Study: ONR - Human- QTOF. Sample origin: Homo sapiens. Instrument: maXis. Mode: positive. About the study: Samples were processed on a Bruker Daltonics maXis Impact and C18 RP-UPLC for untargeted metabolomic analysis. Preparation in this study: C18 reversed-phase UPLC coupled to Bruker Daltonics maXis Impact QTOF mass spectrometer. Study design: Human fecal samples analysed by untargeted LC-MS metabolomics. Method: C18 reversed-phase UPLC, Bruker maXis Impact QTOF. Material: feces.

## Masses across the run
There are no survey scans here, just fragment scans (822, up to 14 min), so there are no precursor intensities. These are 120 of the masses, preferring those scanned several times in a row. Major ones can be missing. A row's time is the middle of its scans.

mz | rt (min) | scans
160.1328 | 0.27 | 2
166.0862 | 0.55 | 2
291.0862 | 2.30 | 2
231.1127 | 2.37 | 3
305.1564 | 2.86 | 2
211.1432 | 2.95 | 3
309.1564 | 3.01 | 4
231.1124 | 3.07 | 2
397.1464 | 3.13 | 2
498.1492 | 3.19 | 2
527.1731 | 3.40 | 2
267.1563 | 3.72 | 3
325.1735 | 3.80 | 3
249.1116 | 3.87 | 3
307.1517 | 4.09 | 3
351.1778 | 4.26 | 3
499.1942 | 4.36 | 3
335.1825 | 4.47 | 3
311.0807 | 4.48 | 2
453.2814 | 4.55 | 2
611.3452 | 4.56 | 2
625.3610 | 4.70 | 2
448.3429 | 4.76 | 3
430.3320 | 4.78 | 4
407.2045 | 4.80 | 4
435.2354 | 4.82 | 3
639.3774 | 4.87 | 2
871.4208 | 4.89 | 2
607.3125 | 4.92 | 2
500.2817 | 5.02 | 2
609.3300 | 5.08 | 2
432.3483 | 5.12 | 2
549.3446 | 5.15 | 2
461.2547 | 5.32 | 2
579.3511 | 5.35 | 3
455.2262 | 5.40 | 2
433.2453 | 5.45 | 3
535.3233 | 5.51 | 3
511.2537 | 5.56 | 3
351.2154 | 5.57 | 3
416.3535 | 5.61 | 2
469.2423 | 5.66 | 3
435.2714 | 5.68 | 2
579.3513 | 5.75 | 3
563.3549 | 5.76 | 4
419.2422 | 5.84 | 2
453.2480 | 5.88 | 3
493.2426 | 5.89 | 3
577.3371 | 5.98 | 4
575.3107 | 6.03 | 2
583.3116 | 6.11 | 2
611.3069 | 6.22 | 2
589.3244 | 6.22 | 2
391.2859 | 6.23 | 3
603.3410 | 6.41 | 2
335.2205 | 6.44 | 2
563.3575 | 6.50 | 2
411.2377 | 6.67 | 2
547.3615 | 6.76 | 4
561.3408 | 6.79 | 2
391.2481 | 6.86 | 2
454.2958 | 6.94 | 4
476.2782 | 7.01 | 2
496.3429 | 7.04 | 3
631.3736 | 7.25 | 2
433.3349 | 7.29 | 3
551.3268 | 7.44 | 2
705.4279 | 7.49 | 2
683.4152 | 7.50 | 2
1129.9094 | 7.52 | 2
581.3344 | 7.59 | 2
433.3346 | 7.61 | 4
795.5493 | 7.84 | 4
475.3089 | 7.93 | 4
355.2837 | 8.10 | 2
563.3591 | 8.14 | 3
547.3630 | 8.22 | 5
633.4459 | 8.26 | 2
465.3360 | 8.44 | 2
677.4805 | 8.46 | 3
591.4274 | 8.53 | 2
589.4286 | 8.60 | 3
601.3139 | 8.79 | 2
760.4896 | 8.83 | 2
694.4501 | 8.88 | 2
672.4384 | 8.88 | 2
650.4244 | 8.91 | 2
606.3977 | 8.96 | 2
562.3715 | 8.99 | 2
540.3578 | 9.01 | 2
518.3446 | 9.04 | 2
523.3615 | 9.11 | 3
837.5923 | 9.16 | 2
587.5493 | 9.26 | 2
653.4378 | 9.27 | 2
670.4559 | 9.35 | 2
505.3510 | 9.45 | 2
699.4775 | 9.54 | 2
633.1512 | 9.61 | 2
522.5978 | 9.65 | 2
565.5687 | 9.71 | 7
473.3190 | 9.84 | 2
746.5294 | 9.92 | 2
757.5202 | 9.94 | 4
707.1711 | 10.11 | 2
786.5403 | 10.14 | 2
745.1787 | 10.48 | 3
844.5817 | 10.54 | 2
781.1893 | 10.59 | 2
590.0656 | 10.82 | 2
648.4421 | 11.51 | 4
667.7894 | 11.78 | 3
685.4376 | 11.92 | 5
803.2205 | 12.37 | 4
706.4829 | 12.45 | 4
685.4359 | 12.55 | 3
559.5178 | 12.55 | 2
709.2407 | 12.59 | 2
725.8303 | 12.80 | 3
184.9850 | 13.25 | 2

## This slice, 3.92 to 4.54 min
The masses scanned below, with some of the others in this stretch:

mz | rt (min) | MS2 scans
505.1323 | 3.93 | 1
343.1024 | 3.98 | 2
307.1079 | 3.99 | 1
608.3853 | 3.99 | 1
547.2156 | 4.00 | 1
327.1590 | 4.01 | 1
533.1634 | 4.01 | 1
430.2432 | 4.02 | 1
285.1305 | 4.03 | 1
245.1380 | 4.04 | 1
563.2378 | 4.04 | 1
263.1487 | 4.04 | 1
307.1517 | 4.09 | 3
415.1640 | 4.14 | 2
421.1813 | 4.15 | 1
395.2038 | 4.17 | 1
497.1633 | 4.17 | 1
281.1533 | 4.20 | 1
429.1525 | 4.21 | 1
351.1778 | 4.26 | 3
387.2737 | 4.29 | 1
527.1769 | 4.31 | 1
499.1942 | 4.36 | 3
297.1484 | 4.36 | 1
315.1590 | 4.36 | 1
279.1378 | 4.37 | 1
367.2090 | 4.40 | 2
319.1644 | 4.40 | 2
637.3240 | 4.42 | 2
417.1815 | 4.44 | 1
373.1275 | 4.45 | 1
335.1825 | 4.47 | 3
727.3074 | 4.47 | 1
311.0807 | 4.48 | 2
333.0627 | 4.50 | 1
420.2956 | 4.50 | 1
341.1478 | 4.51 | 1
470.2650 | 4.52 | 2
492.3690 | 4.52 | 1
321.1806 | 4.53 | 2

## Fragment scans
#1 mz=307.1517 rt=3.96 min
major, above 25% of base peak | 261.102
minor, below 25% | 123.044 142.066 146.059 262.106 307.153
Ion formula probably C15H24NaO5+. A better scan would help confirm this. Much of the strong signal is not assigned to this ion.

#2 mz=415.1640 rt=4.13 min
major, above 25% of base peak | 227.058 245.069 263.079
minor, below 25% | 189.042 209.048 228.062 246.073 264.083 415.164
Likely metal adduct ion. A better scan would help confirm this. Estimated probability 0.77.

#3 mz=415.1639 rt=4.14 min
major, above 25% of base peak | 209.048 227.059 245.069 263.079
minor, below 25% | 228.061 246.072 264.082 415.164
Likely metal adduct ion. A better scan would help confirm this. Estimated probability 0.78.

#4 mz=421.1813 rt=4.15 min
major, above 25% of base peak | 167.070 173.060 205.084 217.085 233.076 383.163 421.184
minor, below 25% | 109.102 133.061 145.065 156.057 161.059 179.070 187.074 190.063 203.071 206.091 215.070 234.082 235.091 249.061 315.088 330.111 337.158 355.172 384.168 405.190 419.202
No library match. No formula scored well. Fragments with one fitting formula: 109.102 C8H13+.

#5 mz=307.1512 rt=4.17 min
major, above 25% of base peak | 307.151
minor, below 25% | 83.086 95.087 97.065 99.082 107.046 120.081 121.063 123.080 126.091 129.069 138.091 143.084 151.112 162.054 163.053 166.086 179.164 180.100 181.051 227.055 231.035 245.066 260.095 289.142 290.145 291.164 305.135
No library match. Candidate ion formulas, none certain: C12H23N2O7+, score 0.71. Top candidate: [M+H]+ of C12H22N2O7. Assuming C12H23N2O7+: fragments: 289.142 C12H21N2O6+, 181.051 C9H9O4+, 166.086 C9H12NO2+, 162.054 C9H8NO2+, 151.112 C10H15O+, 138.091 C8H12NO+, 126.091 C7H12NO+, 123.080 C8H11O+, 120.081 C8H10N+, 107.046 C2H7N2O3+, 99.082 C6H11O+, 97.065 C6H9O+, 95.087 C7H11+, 83.086 C6H11+. Neutral losses: H2O to 289.142.

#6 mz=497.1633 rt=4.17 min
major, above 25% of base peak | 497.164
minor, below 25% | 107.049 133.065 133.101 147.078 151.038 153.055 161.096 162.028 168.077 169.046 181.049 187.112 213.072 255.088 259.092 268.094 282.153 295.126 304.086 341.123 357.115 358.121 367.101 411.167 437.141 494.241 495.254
Ion formula probably C21H30NaO12+. Estimated probability 0.52.
Peak formulas, by exact mass:
  497.164 C21H30NaO12+ precursor
  437.141 C19H26NaO10+
  357.115 C14H22NaO9+
  255.088 C12H15O6+
  213.072 C17H9+
  187.112 C13H15O+
  169.046 C6H10NaO4+
  161.096 C11H13O+
  153.055 C8H9O3+
  147.078 C8H12NaO+
  133.101 C10H13+
  133.065 C9H9O+
  107.049 C7H7O+

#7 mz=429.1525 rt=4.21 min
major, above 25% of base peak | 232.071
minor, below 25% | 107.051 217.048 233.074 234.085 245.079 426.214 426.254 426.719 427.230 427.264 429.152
Ion formula probably C21H26NaO8+. A better scan would help confirm this. Estimated probability 0.79.
Peak formulas, by exact mass:
  429.152 C21H26NaO8+ precursor
  245.079 C12H14NaO4+
  217.048 C10H10NaO4+
  107.051 C7H7O+

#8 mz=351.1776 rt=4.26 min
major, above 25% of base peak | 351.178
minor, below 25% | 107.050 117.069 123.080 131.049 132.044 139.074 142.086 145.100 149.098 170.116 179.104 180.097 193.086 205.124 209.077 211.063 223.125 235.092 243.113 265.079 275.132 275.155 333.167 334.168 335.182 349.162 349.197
The ion is C17H28NaO6+. A better scan would help confirm this.

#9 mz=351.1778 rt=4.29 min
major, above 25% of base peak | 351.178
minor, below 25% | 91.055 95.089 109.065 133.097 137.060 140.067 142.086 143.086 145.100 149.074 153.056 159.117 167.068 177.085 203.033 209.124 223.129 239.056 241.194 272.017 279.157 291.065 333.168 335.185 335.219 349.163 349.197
The ion is C17H28NaO6+. A better scan would help confirm this.

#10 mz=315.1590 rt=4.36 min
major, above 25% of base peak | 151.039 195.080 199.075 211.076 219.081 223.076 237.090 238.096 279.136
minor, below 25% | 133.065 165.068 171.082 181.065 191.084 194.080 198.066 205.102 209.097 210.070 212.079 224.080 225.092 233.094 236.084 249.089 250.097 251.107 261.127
C19H23O4+; most likely C19H22O4 as [M+H]+. No structure assigned. Estimated probability 0.85.
Peak formulas, by exact mass:
  279.136 C19H19O2+
  261.127 C19H17O+
  251.107 C17H15O2+
  249.089 C17H13O2+
  237.090 C16H13O2+
  225.092 C15H13O2+
  219.081 C16H11O+
  211.076 C14H11O2+
  209.097 C15H13O+
  205.102 C16H13+
  199.075 C13H11O2+
  195.080 C14H11O+
  181.065 C13H9O+
  171.082 C12H11O+
  151.039 C8H7O3+
  133.065 C9H9O+
Ranked candidates for C19H22O4 [M+H]+:
  Oc1ccc2cc1-c1cc(ccc1O)CCC(O)CC(O)CC2 (35%)
  not listed (65%)

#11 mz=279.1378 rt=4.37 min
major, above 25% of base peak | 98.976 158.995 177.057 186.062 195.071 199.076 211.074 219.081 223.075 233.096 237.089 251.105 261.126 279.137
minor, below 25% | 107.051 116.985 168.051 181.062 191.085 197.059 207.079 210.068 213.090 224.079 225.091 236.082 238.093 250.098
Elutes with scan 10, and together they fit one molecule, C19H22O4, as [M+H]+ there and [M+H-2H2O]+ here. Without that clue: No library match. Candidate ion formulas, none certain: C11H23N2O4S+, score 0.28. Neutral losses: C3H6 to 237.089, C2H6O to 233.096, C4H8 to 223.075, C5H8 to 211.074.

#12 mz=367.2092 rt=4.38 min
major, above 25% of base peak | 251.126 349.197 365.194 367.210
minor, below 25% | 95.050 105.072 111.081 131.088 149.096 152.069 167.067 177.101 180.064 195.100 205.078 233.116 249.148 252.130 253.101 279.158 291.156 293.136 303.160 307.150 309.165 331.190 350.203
Ion formula probably C18H32NaO6+. Estimated probability 0.51.
Peak formulas, by exact mass:
  367.210 C18H32NaO6+ precursor
  349.197 C18H30NaO5+
  307.150 C15H24NaO5+
  293.136 C14H22NaO5+
  291.156 C15H24NaO4+
  251.126 C12H20NaO4+
  233.116 C12H18NaO3+
  195.100 C9H16NaO3+
  149.096 C10H13O+
  111.081 C7H11O+
  105.072 C8H9+
  95.050 C6H7O+

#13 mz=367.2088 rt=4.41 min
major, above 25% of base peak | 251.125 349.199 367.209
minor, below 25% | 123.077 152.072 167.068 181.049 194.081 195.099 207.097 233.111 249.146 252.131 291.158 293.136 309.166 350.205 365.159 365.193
Ion formula probably C18H32NaO6+. Estimated probability 0.51.
Peak formulas, by exact mass:
  367.209 C18H32NaO6+ precursor
  349.199 C18H30NaO5+
  309.166 C15H26NaO5+
  293.136 C14H22NaO5+
  251.125 C12H20NaO4+
  249.146 C13H22NaO3+
  195.099 C9H16NaO3+
  181.049 C9H9O4+
  167.068 C7H12NaO3+
  123.077 C6H12NaO+

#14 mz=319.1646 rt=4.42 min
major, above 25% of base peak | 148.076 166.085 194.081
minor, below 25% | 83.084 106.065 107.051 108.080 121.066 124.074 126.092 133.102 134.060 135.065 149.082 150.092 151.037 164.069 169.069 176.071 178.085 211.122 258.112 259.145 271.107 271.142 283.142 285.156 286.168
C17H23N2O4+; most likely C17H22N2O4 as [M+H]+. No structure assigned. A better scan would help confirm this. Estimated probability 0.80.
Peak formulas, by exact mass:
  271.107 C15H15N2O3+
  259.145 C15H19N2O2+
  258.112 C15H16NO3+
  211.122 C14H15N2+
  194.081 C10H12NO3+
  176.071 C10H10NO2+
  150.092 C9H12NO+
  148.076 C9H10NO+
  134.060 C8H8NO+
  133.102 C10H13+
  126.092 C7H12NO+
  121.066 C8H9O+
  108.080 C7H10N+
  107.051 C7H7O+
  106.065 C7H8N+

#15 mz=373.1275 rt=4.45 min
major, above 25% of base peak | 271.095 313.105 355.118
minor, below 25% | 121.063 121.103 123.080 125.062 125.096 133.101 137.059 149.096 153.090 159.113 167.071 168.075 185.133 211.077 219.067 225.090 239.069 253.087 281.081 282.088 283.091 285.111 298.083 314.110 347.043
Ion formula probably C20H21O7+. Estimated probability 0.77.
Peak formulas, by exact mass:
  355.118 C20H19O6+
  313.105 C18H17O5+
  285.111 C17H17O4+
  281.081 C17H13O4+
  271.095 C16H15O4+
  253.087 C16H13O3+
  239.069 C15H11O3+
  225.090 C15H13O2+
  219.067 C12H11O4+
  211.077 C14H11O2+
  185.133 C14H17+
  167.071 C9H11O3+
  153.090 C9H13O2+
  149.096 C10H13O+
  137.059 C8H9O2+
  133.101 C10H13+
  125.096 C8H13O+
  123.080 C8H11O+

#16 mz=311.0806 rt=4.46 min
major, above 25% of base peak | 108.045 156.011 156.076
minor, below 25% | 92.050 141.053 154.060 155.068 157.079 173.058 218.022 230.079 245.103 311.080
[M+H]+ of C12H14N4O4S, probably Sulfadimethoxine, COc1cc(NS(=O)(=O)c2ccc(N)cc2)nc(OC)n1. Estimated probability 0.79.
Peak formulas, by exact mass:
  311.080 C12H15N4O4S+ precursor
  245.103 C12H13N4O2+
  173.058 C6H9N2O4+
  156.076 C6H10N3O2+ from *Nc1cc(OC)nc(OC)n1
  156.011 C6H6NO2S+ from *S(=O)(=O)c1ccc(N)cc1
  108.045 C6H6NO+
  92.050 C6H6N+ from *c1ccc(N)cc1
Ranked candidates for C12H14N4O4S [M+H]+:
  Sulfadimethoxine, COc1cc(NS(=O)(=O)c2ccc(N)cc2)nc(OC)n1 (79%)
  sulphamoprine, COc1cc(OC)nc(NS(=O)(=O)c2ccc(N)cc2)n1 (9%)
  Sulfadoxine, COc1ncnc(NS(=O)(=O)c2ccc(N)cc2)c1OC (5%)
  not listed (7%)

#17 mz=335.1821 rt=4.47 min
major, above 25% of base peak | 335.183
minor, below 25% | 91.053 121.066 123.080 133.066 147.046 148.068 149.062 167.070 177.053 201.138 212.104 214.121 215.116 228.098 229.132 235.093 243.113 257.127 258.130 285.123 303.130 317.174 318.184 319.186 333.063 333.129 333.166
Ion formula probably C17H28NaO5+. A better scan would help confirm this.

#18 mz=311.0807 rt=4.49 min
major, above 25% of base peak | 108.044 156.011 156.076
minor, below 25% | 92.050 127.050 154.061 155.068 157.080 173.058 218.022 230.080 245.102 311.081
[M+H]+ of C12H14N4O4S, probably Sulfadimethoxine, COc1cc(NS(=O)(=O)c2ccc(N)cc2)nc(OC)n1. Estimated probability 0.79. Likely class: Benzene and substituted derivatives.
Peak formulas, by exact mass:
  311.081 C12H15N4O4S+ precursor
  245.102 C12H13N4O2+
  156.076 C6H10N3O2+ from *Nc1cc(OC)nc(OC)n1
  156.011 C6H6NO2S+ from *S(=O)(=O)c1ccc(N)cc1
  154.061 C6H8N3O2+ from *Nc1cc(OC)nc(OC)n1
  127.050 C5H7N2O2+
  108.044 C6H6NO+
  92.050 C6H6N+ from *c1ccc(N)cc1
Ranked candidates for C12H14N4O4S [M+H]+:
  Sulfadimethoxine, COc1cc(NS(=O)(=O)c2ccc(N)cc2)nc(OC)n1 (79%)
  sulphamoprine, COc1cc(OC)nc(NS(=O)(=O)c2ccc(N)cc2)n1 (9%)
  Sulfadoxine, COc1ncnc(NS(=O)(=O)c2ccc(N)cc2)c1OC (5%)
  not listed (7%)

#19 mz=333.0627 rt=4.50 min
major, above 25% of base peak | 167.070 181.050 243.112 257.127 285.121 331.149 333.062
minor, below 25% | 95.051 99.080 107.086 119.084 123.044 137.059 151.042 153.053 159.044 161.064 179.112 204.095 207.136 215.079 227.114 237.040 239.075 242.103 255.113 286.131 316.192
Appears at about the same time as scan 16, and together they fit one molecule, C12H14N4O4S, as [M+H]+ there and [M+Na]+ here. So this ion is probably C12H14N4NaO4S+.

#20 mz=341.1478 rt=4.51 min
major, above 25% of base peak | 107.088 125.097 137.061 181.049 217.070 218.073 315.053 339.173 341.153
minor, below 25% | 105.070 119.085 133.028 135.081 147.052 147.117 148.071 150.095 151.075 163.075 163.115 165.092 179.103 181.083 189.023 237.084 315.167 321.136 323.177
Ion formula probably C17H22N2NaO4+. A better scan would help confirm this. Estimated probability 0.65.
Peak formulas, by exact mass:
  237.084 C9H14N2NaO4+
  181.083 C8H14NaO3+
  179.103 C6H15N2O4+
  165.092 C10H13O2+
  163.075 C10H11O2+
  147.117 C11H15+
  147.052 C6H8N2NaO+
  137.061 C8H9O2+
  135.081 C9H11O+
  133.028 C8H5O2+
  125.097 C8H13O+
  119.085 C9H11+
  105.070 C8H9+

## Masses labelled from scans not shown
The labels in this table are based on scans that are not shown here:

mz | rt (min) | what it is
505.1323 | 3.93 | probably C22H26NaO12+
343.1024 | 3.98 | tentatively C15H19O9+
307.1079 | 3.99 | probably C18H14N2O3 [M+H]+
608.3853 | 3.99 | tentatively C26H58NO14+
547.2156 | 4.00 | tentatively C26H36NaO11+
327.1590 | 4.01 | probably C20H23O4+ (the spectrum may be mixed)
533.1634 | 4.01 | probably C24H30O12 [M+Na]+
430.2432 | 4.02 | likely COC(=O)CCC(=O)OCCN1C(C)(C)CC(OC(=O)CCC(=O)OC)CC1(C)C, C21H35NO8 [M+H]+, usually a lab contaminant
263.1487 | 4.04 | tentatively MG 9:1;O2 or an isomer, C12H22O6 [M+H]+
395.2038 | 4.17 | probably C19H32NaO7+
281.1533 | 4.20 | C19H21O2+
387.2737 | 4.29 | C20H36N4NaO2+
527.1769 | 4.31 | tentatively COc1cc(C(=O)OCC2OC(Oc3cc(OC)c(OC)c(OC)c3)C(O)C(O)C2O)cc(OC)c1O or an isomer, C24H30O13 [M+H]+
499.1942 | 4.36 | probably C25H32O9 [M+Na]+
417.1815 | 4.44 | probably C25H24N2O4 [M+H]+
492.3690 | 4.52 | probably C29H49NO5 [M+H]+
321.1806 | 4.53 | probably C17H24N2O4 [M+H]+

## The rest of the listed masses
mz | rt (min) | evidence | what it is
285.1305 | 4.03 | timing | probably [M+Na]+ of the molecule that gives 263.1487 (tentatively MG 9:1;O2 or an isomer)
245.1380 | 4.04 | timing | probably [M+H-H2O]+ of the molecule that gives 263.1487 (tentatively MG 9:1;O2 or an isomer)
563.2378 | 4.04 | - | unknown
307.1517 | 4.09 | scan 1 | tentatively C15H24NaO5+ (the spectrum may be mixed)
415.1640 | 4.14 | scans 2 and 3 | probably a metal adduct ion
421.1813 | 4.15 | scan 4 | unknown
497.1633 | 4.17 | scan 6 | tentatively C21H30NaO12+
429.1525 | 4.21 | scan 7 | tentatively C21H26NaO8+
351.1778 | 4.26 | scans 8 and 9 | probably C17H28NaO6+
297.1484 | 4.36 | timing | probably [M+H-H2O]+ of the molecule that gives 315.1590 (C19H22O4)
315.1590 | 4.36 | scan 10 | probably C19H22O4 [M+H]+
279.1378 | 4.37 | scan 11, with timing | probably [M+H-2H2O]+ of the molecule that gives 315.1590 (C19H22O4)
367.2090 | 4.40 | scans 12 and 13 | tentatively C18H32NaO6+
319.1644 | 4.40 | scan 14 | probably C17H22N2O4 [M+H]+
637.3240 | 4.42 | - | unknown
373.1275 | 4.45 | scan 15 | tentatively C20H21O7+
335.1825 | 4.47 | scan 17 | tentatively C17H28NaO5+
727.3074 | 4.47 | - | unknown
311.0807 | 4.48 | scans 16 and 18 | likely Sulfadimethoxine, C12H14N4O4S [M+H]+, often an added standard
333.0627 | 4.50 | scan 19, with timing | probably [M+Na]+ of the molecule that gives 311.0807 (likely Sulfadimethoxine), often an added standard
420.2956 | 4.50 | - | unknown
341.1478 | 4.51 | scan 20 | tentatively C17H22N2NaO4+
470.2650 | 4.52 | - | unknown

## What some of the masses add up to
- At 4.04 min, 3 masses probably come from one molecule, tentatively MG 9:1;O2 or an isomer (C12H22O6): 263.1487 [M+H]+, 285.1305 [M+Na]+ and 245.1380 [M+H-H2O]+.
- At 4.36 min, 3 masses probably come from one molecule, C19H22O4: 315.1590 [M+H]+, 297.1484 [M+H-H2O]+ and 279.1378 [M+H-2H2O]+.
- At 4.48 min, 2 masses probably come from one molecule, likely Sulfadimethoxine (C12H14N4O4S), often an added standard: 311.0807 [M+H]+ and 333.0627 [M+Na]+.